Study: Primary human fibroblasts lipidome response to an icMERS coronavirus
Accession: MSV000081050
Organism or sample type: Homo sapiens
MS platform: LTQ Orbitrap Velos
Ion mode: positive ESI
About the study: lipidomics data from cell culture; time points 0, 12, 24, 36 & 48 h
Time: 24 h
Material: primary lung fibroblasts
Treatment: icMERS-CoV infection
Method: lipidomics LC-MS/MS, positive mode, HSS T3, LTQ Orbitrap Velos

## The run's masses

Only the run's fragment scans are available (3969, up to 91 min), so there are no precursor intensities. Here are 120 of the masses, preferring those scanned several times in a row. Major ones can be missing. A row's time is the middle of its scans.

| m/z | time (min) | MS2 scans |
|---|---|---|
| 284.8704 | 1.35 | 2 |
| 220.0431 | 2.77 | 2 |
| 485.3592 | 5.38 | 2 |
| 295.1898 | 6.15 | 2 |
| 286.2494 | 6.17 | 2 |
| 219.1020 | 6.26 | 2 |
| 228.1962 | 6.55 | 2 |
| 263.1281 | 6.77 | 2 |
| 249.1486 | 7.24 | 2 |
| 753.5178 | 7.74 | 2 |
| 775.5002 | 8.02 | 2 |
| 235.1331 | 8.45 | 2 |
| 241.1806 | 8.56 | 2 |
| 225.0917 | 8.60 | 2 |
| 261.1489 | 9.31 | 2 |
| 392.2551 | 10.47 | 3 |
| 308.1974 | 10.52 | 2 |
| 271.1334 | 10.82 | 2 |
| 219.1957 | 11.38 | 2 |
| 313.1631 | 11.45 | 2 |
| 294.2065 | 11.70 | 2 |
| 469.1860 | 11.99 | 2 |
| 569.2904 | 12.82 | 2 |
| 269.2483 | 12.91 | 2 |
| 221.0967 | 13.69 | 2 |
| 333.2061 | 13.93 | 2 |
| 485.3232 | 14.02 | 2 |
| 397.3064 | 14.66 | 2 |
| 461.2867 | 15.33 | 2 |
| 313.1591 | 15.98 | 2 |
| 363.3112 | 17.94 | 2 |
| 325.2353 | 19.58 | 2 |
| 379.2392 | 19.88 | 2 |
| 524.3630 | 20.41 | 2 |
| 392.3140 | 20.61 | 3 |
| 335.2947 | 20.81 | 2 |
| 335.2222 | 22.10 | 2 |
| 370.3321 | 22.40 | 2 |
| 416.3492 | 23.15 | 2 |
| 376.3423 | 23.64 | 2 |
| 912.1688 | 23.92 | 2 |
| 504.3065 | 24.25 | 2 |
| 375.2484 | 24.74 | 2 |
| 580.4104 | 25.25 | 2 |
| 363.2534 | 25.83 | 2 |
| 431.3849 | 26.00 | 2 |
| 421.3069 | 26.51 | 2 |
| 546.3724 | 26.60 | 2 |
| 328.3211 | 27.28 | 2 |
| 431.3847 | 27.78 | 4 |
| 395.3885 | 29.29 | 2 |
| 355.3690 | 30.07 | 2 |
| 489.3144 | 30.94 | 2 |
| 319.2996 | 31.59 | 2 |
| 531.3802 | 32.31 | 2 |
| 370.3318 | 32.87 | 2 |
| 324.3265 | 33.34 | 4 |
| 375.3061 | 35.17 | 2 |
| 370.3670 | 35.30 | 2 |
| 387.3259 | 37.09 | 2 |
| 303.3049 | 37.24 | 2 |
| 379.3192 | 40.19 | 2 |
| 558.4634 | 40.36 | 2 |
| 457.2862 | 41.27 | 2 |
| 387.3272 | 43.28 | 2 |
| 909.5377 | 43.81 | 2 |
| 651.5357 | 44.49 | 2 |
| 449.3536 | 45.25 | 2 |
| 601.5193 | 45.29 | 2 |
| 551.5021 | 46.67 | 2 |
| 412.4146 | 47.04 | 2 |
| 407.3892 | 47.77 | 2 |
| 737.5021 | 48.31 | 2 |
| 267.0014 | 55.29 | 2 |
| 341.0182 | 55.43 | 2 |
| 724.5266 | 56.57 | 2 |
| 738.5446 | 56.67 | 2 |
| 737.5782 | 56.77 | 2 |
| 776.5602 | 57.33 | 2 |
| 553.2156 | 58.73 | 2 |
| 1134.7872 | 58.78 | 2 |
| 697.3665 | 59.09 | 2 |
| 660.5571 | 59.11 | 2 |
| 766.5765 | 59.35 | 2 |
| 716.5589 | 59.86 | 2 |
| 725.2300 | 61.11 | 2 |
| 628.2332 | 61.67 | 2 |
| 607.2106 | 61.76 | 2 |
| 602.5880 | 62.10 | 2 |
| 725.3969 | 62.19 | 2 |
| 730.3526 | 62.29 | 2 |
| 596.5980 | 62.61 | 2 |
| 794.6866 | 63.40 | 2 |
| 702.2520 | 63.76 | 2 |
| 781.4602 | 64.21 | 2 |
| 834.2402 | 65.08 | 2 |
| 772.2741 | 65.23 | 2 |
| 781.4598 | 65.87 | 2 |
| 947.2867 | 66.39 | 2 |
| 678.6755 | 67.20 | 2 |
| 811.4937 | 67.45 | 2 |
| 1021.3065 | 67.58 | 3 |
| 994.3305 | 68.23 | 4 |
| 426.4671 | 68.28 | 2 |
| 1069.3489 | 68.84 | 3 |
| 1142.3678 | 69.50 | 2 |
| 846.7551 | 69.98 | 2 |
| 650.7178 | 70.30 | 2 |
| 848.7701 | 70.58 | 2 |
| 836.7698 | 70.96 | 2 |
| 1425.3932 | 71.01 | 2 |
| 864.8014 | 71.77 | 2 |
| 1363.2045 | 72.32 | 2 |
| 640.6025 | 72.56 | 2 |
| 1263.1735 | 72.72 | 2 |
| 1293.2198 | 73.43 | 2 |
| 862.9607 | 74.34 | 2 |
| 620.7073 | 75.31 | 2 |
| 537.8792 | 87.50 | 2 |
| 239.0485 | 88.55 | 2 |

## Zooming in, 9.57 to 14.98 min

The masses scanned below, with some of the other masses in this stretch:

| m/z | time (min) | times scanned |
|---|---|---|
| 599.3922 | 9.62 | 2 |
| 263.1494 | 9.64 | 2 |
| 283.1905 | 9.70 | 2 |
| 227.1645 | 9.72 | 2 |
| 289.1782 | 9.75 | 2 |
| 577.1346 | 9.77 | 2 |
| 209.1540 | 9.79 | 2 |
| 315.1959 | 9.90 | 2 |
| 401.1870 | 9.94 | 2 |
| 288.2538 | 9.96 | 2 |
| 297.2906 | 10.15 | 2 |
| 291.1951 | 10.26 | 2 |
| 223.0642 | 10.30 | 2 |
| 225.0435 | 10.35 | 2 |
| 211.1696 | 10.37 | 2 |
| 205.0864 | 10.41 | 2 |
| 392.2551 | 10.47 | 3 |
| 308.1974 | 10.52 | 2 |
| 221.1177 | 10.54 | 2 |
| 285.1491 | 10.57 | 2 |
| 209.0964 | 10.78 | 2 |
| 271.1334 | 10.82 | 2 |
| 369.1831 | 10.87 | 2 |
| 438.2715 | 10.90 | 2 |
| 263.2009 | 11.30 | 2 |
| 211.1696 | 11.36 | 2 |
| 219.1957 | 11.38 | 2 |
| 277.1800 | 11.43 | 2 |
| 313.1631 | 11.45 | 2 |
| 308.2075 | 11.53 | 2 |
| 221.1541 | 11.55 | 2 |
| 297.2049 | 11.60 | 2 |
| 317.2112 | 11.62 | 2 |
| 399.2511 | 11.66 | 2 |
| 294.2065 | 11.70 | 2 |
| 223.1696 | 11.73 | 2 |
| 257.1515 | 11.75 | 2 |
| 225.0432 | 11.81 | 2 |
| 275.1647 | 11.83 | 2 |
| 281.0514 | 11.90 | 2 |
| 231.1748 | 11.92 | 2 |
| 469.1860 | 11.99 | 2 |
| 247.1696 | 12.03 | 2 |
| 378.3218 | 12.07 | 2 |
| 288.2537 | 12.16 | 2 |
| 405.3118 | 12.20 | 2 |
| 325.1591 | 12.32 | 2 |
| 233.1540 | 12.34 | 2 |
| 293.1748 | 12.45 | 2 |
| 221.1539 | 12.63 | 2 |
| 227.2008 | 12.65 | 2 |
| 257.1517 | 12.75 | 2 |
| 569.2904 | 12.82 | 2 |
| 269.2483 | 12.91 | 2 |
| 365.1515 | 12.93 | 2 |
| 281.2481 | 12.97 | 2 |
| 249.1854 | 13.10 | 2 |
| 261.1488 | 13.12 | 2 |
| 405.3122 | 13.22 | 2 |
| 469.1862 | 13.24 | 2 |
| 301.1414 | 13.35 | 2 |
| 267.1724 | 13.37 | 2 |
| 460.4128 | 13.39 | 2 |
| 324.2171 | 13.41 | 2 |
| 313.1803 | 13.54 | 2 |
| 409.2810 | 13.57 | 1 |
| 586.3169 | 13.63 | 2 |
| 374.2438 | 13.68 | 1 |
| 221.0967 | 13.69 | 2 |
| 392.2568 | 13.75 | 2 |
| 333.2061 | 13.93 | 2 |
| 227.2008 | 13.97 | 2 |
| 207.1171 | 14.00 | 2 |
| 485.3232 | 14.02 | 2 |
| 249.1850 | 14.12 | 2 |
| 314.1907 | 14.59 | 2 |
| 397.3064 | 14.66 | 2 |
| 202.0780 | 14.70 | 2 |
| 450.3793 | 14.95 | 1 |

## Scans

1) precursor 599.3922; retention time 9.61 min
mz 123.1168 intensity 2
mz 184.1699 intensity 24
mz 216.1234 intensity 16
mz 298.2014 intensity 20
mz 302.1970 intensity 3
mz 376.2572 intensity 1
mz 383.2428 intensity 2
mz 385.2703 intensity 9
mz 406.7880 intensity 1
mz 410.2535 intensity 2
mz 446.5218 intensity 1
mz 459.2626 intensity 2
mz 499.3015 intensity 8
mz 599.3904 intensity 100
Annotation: Low-mass fragments fit 123.1168 C9H15+. Formula candidates: C31H55N2O9+ 0.10.

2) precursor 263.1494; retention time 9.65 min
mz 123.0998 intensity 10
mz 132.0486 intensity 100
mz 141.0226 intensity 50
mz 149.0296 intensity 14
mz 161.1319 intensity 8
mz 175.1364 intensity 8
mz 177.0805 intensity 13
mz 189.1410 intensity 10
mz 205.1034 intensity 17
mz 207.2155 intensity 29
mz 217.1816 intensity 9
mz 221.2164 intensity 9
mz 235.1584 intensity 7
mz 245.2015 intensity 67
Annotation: Best ion formula, uncertain: C12H23O6+. This ion alone may not settle the call. Some main peaks are unassigned, so the spectrum may be mixed.

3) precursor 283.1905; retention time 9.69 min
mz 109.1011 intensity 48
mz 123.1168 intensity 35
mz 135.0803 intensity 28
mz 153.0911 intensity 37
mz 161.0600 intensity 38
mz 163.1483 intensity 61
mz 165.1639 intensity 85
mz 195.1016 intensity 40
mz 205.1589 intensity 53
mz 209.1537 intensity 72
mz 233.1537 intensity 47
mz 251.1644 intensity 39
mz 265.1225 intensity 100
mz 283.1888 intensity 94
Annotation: C16H27O4+; most likely C16H26O4 as [M+H]+. No structure assigned.
Assigned peaks: m/z 109.1011 C8H13+ loss of C8H14O4; m/z 123.1168 C9H15+ loss of C7H12O4; m/z 135.0803 C9H11O+ loss of C7H16O3; m/z 153.0911 C9H13O2+ loss of C7H14O2; m/z 163.1483 C12H19+ loss of C4H8O4; m/z 165.1639 C12H21+ loss of C4H6O4; m/z 195.1016 C11H15O3+ loss of C5H12O; m/z 205.1589 C14H21O+ loss of C2H6O3; m/z 209.1537 C13H21O2+ loss of C3H6O2; m/z 233.1537 C15H21O2+; m/z 251.1644 C15H23O3+ loss of CH4O; m/z 283.1888 C16H27O4+ precursor

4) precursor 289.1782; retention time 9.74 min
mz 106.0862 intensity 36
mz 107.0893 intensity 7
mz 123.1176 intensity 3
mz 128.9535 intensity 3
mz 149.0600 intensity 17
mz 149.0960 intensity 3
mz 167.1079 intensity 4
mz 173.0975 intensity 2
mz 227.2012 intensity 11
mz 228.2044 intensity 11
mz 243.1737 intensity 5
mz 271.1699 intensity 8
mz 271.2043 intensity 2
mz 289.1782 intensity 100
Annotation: Mass differences fit CH2O2 to 243.1737. Low-mass fragments fit 123.1176 C9H15+.

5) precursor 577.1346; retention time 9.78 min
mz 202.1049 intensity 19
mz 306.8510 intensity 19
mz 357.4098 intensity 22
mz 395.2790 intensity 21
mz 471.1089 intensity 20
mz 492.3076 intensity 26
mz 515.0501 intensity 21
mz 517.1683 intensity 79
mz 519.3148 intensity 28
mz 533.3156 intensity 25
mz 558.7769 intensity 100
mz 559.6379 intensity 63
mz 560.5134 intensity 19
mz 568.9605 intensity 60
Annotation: Best ion formula, uncertain: C30H25O12+. Some main peaks are unassigned, so the spectrum may be mixed.

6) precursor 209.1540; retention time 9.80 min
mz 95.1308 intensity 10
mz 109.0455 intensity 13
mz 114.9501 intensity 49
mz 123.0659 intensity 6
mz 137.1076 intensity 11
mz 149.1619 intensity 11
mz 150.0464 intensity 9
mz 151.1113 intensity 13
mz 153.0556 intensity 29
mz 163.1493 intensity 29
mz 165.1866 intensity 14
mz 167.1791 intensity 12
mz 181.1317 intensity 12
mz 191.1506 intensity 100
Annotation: Ion formula C13H21O2+; adduct and structure open. A better scan would help confirm this. Some main peaks are unassigned, so the spectrum may be mixed.

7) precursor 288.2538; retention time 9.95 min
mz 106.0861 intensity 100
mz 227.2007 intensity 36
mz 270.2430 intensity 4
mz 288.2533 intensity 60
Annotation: [M+H]+ of C16H33NO3; a weak lead is Lauryl diethanolamide, CCCCCCCCCCCC(=O)N(CCO)CCO or something close to it. Likely class: Fatty Acyls.
Assigned peaks: m/z 106.0861 C4H12NO2+ loss of C12H22O; m/z 227.2007 C14H27O2+ loss of C2H7NO; m/z 270.2430 C16H32NO2+ loss of H2O; m/z 288.2533 C16H34NO3+ precursor

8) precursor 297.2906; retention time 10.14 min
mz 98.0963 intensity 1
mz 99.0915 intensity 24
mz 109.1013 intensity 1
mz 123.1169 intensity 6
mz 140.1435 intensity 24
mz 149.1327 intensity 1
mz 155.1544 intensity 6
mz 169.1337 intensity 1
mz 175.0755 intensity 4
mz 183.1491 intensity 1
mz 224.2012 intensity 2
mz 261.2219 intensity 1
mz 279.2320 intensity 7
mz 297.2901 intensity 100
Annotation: C18H37N2O+; most likely C18H36N2O as [M+H]+. No structure assigned.
Candidates for C18H36N2O [M+H]+, with the chance of each: N-(2,2,6,6-tetramethylpiperidin-4-yl)nonanamide, CCCCCCCCC(=O)NC1CC(C)(C)NC(C)(C)C1 (0.16); CC1(C)CC(OC2CC(C)(C)NC(C)(C)C2)CC(C)(C)N1 (0.14); CC1(C)CCCC(C)(C)N1N1C(C)(C)CC(O)CC1(C)C (0.10); none of these (0.60)
Assigned peaks: m/z 98.0963 C6H12N+ loss of C12H25NO; m/z 99.0915 C5H11N2+ loss of C13H26O; m/z 109.1013 C8H13+ loss of C10H24N2O; m/z 123.1169 C9H15+ loss of C9H22N2O; m/z 140.1435 C9H18N+ loss of C9H19NO; m/z 149.1327 C11H17+; m/z 155.1544 C9H19N2+ loss of C9H18O; m/z 169.1337 C9H17N2O+ loss of C9H20; m/z 183.1491 C10H19N2O+ loss of C8H18; m/z 224.2012 C14H26NO+ loss of C4H11N; m/z 297.2901 C18H37N2O+ precursor

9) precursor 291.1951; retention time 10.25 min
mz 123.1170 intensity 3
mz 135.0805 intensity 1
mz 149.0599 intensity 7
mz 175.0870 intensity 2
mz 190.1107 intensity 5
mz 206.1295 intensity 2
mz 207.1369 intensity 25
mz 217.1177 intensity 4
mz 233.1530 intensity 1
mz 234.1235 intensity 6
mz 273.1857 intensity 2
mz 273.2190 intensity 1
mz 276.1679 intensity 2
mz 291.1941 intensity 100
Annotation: Best ion formula, uncertain: C18H27O3+. The call may need more than this one scan.

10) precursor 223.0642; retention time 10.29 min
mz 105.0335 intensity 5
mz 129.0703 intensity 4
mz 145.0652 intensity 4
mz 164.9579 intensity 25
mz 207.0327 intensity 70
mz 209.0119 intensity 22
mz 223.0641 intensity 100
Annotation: Likely siloxane background ion.

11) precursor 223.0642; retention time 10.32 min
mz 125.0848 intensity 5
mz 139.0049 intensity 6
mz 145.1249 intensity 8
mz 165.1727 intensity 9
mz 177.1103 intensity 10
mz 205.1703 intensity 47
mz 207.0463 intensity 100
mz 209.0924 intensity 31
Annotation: Likely siloxane background ion. A better scan would help confirm this.

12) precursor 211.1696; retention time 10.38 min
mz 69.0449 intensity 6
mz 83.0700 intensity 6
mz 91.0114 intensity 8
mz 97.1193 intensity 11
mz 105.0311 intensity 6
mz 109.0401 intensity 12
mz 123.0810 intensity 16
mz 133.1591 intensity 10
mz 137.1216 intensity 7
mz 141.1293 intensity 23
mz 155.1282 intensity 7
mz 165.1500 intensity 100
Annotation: Ion formula C13H23O2+; adduct and structure open. A better scan would help confirm this. Some main peaks are unassigned, so the spectrum may be mixed.

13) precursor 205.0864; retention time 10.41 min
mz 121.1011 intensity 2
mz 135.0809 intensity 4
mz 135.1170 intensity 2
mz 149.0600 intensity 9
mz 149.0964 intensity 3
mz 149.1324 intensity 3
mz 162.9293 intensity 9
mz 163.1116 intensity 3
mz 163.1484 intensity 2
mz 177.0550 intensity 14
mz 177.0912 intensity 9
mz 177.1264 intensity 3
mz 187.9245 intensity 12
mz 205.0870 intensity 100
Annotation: Best ion formula, uncertain: C12H13O3+.

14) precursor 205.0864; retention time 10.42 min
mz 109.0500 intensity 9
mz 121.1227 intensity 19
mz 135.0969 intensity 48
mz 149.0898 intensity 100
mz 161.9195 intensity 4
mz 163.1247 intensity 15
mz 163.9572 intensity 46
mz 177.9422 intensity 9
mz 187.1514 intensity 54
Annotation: Best ion formula, uncertain: C12H13O3+. A better scan would help confirm this. Some main peaks are unassigned, so the spectrum may be mixed.

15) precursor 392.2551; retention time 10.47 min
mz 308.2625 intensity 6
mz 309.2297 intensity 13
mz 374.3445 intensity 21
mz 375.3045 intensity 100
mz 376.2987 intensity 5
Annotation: Ion formula C21H34N3O4+; adduct and structure open. A better scan would help confirm this. Some main peaks are unassigned, so the spectrum may be mixed.

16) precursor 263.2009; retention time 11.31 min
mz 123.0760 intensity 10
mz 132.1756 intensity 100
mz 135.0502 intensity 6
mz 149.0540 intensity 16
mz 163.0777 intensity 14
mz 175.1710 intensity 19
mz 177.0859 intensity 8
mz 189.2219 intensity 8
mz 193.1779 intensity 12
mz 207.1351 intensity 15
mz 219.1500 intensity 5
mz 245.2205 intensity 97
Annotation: Ion formula C17H27O2+; adduct and structure open. A better scan would help confirm this. Some main peaks are unassigned, so the spectrum may be mixed.

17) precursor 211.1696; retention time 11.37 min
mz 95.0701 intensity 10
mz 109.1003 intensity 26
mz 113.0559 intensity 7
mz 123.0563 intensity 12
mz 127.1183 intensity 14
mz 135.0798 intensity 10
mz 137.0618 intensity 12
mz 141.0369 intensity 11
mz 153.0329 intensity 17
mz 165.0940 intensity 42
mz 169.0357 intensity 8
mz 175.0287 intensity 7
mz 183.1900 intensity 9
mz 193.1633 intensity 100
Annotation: Best ion formula, uncertain: C13H23O2+. Some main peaks are unassigned, so the spectrum may be mixed.

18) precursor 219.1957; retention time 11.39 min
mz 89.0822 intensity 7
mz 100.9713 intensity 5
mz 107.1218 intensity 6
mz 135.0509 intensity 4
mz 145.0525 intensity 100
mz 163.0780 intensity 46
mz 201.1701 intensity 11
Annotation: Best ion formula, uncertain: C12H27O3+. Some main peaks are unassigned, so the spectrum may be mixed.

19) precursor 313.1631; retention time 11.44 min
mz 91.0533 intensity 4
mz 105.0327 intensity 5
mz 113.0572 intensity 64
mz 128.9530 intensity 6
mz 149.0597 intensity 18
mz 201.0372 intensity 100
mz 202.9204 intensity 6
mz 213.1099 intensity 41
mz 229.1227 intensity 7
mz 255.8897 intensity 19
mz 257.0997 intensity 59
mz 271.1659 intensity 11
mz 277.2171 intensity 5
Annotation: C14H26NaO6+; most likely C14H26O6 as [M+Na]+. No structure assigned.
Candidates for C14H26O6 [M+Na]+, with the chance of each: CC(C)(C)OC(=O)OCCCCOC(=O)OC(C)(C)C (in silico) (0.14); none of these (0.86)
Assigned peaks: m/z 91.0533 C7H7+; m/z 105.0327 C7H5O+; m/z 113.0572 C4H10NaO2+; m/z 149.0597 C9H9O2+; m/z 201.0372 C6H10NaO6+ loss of C8H16; m/z 213.1099 C9H18NaO4+ loss of C5H8O2; m/z 257.0997 C10H18NaO6+ loss of C4H8

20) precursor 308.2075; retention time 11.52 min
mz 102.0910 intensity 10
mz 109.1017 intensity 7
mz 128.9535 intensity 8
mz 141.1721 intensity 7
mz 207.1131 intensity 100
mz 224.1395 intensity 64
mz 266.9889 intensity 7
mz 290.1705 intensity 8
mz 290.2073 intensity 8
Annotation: Unknown.

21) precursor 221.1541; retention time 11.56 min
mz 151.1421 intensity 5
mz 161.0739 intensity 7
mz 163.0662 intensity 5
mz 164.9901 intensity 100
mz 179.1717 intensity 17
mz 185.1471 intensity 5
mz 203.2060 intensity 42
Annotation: Ion formula C14H21O2+; adduct and structure open. A better scan would help confirm this. Some main peaks are unassigned, so the spectrum may be mixed.

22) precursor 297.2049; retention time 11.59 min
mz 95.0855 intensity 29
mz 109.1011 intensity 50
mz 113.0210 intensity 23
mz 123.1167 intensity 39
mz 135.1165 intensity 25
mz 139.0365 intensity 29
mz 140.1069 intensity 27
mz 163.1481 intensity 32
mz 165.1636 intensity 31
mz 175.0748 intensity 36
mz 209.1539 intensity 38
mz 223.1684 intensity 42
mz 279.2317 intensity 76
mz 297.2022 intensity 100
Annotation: Mass differences fit C5H8O4 to 165.1636. Low-mass fragments fit 165.1636 C12H21+, 163.1481 C12H19+, 135.1165 C10H15+, 123.1167 C9H15+, 109.1011 C8H13+, 95.0855 C7H11+.

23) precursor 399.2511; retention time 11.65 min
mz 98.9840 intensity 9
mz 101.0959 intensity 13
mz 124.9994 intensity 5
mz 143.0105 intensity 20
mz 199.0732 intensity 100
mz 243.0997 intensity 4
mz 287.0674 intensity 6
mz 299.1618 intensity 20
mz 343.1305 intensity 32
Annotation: [M+H]+ of C18H39O7P, probably Tri(butoxyethyl)phosphate, CCCCOCCOP(=O)(OCCOCCCC)OCCOCCCC. Likely class: Organic phosphoric acids and derivatives.
Candidates for C18H39O7P [M+H]+, with the chance of each: Tri(butoxyethyl)phosphate, CCCCOCCOP(=O)(OCCOCCCC)OCCOCCCC (0.89); none of these (0.11)
Assigned peaks: m/z 98.9840 H4O4P+; m/z 101.0959 C6H13O+; m/z 124.9994 C2H6O4P+; m/z 143.0105 C2H8O5P+; m/z 199.0732 C6H16O5P+; m/z 243.0997 C8H20O6P+ loss of C10H20O; m/z 299.1618 C12H28O6P+ loss of C6H12O

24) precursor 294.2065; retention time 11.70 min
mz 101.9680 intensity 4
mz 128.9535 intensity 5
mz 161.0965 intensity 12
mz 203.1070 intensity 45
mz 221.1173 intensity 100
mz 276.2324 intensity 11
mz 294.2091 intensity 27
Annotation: Best ion formula, uncertain: C17H28NO3+. This ion alone may not settle the call.
Assigned peaks: m/z 161.0965 C11H13O+ loss of C6H15NO2; m/z 221.1173 C13H17O3+ loss of C4H11N; m/z 294.2091 C17H28NO3+ precursor

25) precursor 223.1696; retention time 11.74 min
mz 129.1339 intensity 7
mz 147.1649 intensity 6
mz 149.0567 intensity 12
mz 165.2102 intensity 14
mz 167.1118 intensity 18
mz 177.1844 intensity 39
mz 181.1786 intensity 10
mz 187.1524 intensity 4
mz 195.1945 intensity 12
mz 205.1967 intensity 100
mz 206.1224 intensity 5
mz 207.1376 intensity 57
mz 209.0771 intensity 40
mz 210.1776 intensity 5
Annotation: Likely siloxane background ion. A better scan would help confirm this.

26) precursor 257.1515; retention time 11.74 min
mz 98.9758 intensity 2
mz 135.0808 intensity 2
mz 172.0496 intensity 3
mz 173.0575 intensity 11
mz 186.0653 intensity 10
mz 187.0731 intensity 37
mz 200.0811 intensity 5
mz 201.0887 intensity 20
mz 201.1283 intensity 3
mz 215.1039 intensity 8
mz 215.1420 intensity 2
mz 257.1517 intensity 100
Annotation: C15H22NaO2+; most likely C15H22O2 as [M+Na]+. No structure assigned. This ion alone may not settle the call.
Assigned peaks: m/z 135.0808 C9H11O+ loss of C6H11NaO; m/z 173.0575 C9H10NaO2+ loss of C6H12; m/z 186.0653 C10H11NaO2+•; m/z 187.0731 C10H12NaO2+ loss of C5H10; m/z 200.0811 C11H13NaO2+•; m/z 201.0887 C11H14NaO2+ loss of C4H8; m/z 201.1283 C14H17O+; m/z 215.1039 C12H16NaO2+ loss of C3H6; m/z 215.1420 C15H19O+; m/z 257.1517 C15H22NaO2+ precursor

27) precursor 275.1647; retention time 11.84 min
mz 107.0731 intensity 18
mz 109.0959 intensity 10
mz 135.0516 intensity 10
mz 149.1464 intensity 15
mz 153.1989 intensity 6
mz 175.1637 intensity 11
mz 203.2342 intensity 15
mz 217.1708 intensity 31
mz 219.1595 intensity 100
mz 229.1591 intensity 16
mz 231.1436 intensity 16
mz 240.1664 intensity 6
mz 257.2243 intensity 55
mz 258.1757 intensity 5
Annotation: Ion formula C17H23O3+; adduct and structure open. A better scan would help confirm this. Some main peaks are unassigned, so the spectrum may be mixed.

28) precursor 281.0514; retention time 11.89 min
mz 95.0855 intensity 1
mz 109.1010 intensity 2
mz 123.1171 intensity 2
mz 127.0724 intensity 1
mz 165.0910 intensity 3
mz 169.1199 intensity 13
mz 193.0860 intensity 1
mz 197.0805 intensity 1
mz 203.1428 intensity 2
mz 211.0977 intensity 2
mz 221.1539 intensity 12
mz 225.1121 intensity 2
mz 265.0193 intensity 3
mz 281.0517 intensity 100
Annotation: Not annotated.

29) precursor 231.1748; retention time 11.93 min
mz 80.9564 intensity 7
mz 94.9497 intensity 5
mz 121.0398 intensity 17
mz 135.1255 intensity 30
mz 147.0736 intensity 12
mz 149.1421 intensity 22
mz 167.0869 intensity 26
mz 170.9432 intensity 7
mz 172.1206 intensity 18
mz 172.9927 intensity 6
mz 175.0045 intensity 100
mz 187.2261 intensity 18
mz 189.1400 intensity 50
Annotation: Ion formula C16H23O+; adduct and structure open. A better scan would help confirm this. Some main peaks are unassigned, so the spectrum may be mixed.

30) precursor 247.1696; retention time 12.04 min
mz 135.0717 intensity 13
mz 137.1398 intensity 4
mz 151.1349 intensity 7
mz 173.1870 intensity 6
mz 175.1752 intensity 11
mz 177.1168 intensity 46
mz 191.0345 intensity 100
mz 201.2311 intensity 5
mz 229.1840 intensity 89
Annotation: Ion formula C16H23O2+; adduct and structure open. A better scan would help confirm this. Some main peaks are unassigned, so the spectrum may be mixed.

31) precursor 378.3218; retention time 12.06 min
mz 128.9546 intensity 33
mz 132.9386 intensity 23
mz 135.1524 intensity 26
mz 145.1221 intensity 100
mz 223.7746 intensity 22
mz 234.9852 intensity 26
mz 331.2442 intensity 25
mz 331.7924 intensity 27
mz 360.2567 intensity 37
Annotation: Best ion formula, uncertain: C20H44NO5+.

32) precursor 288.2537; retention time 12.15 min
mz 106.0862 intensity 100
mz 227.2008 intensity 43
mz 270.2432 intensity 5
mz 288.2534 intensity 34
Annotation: [M+H]+ of C16H33NO3; a weak lead is Lauryl diethanolamide, CCCCCCCCCCCC(=O)N(CCO)CCO or something close to it. Likely class: Fatty Acyls.
Assigned peaks: m/z 106.0862 C4H12NO2+ loss of C12H22O; m/z 227.2008 C14H27O2+ loss of C2H7NO; m/z 270.2432 C16H32NO2+ loss of H2O; m/z 288.2534 C16H34NO3+ precursor

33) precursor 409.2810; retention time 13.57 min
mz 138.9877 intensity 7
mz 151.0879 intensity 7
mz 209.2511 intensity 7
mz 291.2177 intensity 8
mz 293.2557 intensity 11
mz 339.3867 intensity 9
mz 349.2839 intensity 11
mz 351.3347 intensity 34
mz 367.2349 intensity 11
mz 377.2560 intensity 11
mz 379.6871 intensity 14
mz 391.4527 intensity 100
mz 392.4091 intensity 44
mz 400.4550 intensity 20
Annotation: Mass differences fit CH4O to 377.2560, C3H6 to 367.2349.

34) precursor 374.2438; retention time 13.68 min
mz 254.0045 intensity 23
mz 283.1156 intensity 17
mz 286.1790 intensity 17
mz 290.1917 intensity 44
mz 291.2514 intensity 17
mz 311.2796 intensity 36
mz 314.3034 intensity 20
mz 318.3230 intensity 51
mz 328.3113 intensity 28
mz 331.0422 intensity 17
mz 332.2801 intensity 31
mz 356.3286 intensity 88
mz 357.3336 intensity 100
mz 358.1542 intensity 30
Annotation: Best ion formula, uncertain: C21H32N3O3+. This ion alone may not settle the call. Some main peaks are unassigned, so the spectrum may be mixed.

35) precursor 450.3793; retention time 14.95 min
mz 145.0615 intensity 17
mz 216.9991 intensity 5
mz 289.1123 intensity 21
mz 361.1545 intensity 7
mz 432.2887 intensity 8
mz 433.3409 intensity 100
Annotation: Formula candidates: C24H52NO6+ 0.09.

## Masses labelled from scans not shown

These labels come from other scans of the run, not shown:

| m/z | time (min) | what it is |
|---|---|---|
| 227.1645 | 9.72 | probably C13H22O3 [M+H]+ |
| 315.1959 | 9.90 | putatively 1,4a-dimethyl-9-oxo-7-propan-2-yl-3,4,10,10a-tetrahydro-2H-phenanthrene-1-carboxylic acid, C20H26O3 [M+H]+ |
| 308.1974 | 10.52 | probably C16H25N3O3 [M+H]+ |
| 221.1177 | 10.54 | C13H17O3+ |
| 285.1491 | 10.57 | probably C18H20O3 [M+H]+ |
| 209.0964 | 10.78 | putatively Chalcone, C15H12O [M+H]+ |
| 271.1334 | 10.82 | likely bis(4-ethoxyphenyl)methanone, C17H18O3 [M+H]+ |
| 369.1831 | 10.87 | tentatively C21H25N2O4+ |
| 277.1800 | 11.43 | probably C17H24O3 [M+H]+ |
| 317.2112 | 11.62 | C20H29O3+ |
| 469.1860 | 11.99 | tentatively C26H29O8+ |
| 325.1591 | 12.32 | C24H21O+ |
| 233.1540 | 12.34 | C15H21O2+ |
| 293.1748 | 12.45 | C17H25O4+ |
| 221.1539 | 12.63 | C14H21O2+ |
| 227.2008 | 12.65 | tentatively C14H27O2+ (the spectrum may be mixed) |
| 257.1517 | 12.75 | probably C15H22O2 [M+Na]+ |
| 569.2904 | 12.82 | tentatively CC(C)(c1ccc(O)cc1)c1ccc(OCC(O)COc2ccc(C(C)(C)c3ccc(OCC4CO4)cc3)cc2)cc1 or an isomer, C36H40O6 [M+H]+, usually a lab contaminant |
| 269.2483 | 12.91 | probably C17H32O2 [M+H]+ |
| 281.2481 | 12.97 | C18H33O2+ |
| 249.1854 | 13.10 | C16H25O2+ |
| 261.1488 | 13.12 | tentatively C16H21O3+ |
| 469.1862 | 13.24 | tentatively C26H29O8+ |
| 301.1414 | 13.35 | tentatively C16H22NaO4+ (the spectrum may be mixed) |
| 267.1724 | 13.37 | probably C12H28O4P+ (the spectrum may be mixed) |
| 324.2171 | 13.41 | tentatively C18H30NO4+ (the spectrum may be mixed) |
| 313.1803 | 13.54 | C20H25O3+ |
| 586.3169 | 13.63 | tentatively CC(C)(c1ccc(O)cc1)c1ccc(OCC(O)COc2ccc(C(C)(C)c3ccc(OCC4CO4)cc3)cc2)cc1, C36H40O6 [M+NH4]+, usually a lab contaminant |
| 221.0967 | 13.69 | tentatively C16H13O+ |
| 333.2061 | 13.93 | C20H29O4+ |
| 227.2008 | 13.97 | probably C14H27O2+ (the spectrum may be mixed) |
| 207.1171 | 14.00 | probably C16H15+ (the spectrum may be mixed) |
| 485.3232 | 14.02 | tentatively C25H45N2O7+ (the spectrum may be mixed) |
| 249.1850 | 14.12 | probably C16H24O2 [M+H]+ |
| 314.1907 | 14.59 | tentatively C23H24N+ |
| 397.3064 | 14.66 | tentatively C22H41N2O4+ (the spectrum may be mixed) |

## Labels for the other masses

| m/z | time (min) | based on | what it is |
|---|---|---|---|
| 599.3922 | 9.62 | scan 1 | unlabelled |
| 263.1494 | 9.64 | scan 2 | tentatively C12H23O6+ (the spectrum may be mixed) |
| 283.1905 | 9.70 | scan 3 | probably C16H26O4 [M+H]+ |
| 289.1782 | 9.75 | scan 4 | unlabelled |
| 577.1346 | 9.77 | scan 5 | tentatively C30H25O12+ (the spectrum may be mixed) |
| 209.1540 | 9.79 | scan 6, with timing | probably [M+H-H2O]+ of the molecule that gives 227.1645 (C13H22O3) |
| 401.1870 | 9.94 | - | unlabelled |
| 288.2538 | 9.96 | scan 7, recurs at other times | tentatively Lauryl diethanolamide or an isomer, C16H33NO3 [M+H]+, usually a lab contaminant (perhaps background, or a peak's tail) |
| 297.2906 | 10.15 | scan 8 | probably C18H36N2O [M+H]+ |
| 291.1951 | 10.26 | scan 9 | tentatively C18H27O3+ |
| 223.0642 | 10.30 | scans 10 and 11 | probably a siloxane background ion |
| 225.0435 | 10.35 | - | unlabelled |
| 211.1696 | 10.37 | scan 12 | probably C13H23O2+ (the spectrum may be mixed) |
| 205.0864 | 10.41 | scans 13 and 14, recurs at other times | tentatively C12H13O3+ (perhaps background, or a peak's tail) |
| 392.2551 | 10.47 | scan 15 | probably C21H34N3O4+ (the spectrum may be mixed) |
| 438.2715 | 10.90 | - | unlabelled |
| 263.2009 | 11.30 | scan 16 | probably C17H27O2+ (the spectrum may be mixed) |
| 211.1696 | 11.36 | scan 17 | tentatively C13H23O2+ (the spectrum may be mixed) |
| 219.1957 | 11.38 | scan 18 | tentatively C12H27O3+ (the spectrum may be mixed) |
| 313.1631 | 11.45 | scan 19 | probably C14H26O6 [M+Na]+ |
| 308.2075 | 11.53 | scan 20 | unlabelled |
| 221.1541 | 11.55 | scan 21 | probably C14H21O2+ (the spectrum may be mixed) |
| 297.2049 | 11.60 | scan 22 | unlabelled |
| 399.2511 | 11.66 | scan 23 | likely Tri(butoxyethyl)phosphate, C18H39O7P [M+H]+, usually a lab contaminant |
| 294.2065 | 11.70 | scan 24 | tentatively C17H28NO3+ |
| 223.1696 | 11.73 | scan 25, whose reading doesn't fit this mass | unlabelled |
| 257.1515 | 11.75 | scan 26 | probably C15H22O2 [M+Na]+ |
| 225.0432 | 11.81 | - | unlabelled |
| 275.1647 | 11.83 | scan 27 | probably C17H23O3+ (the spectrum may be mixed) |
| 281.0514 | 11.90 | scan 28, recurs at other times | unlabelled (perhaps background, or a peak's tail) |
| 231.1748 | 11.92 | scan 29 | probably C16H23O+ (the spectrum may be mixed) |
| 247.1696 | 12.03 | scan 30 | probably C16H23O2+ (the spectrum may be mixed) |
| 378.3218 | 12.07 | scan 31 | tentatively C20H44NO5+ |
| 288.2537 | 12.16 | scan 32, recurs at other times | tentatively Lauryl diethanolamide or an isomer, C16H33NO3 [M+H]+, usually a lab contaminant (perhaps background, or a peak's tail) |
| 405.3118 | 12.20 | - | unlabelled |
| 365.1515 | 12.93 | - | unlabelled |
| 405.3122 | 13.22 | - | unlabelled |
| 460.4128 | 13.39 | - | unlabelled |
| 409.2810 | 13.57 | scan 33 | unlabelled |
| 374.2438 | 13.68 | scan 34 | tentatively C21H32N3O3+ (the spectrum may be mixed) |
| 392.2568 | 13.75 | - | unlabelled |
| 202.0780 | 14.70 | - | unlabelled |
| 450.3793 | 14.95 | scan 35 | unlabelled |

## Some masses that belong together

- At 9.72 min, 2 masses probably come from one molecule, C13H22O3: 227.1645 [M+H]+ and 209.1540 [M+H-H2O]+.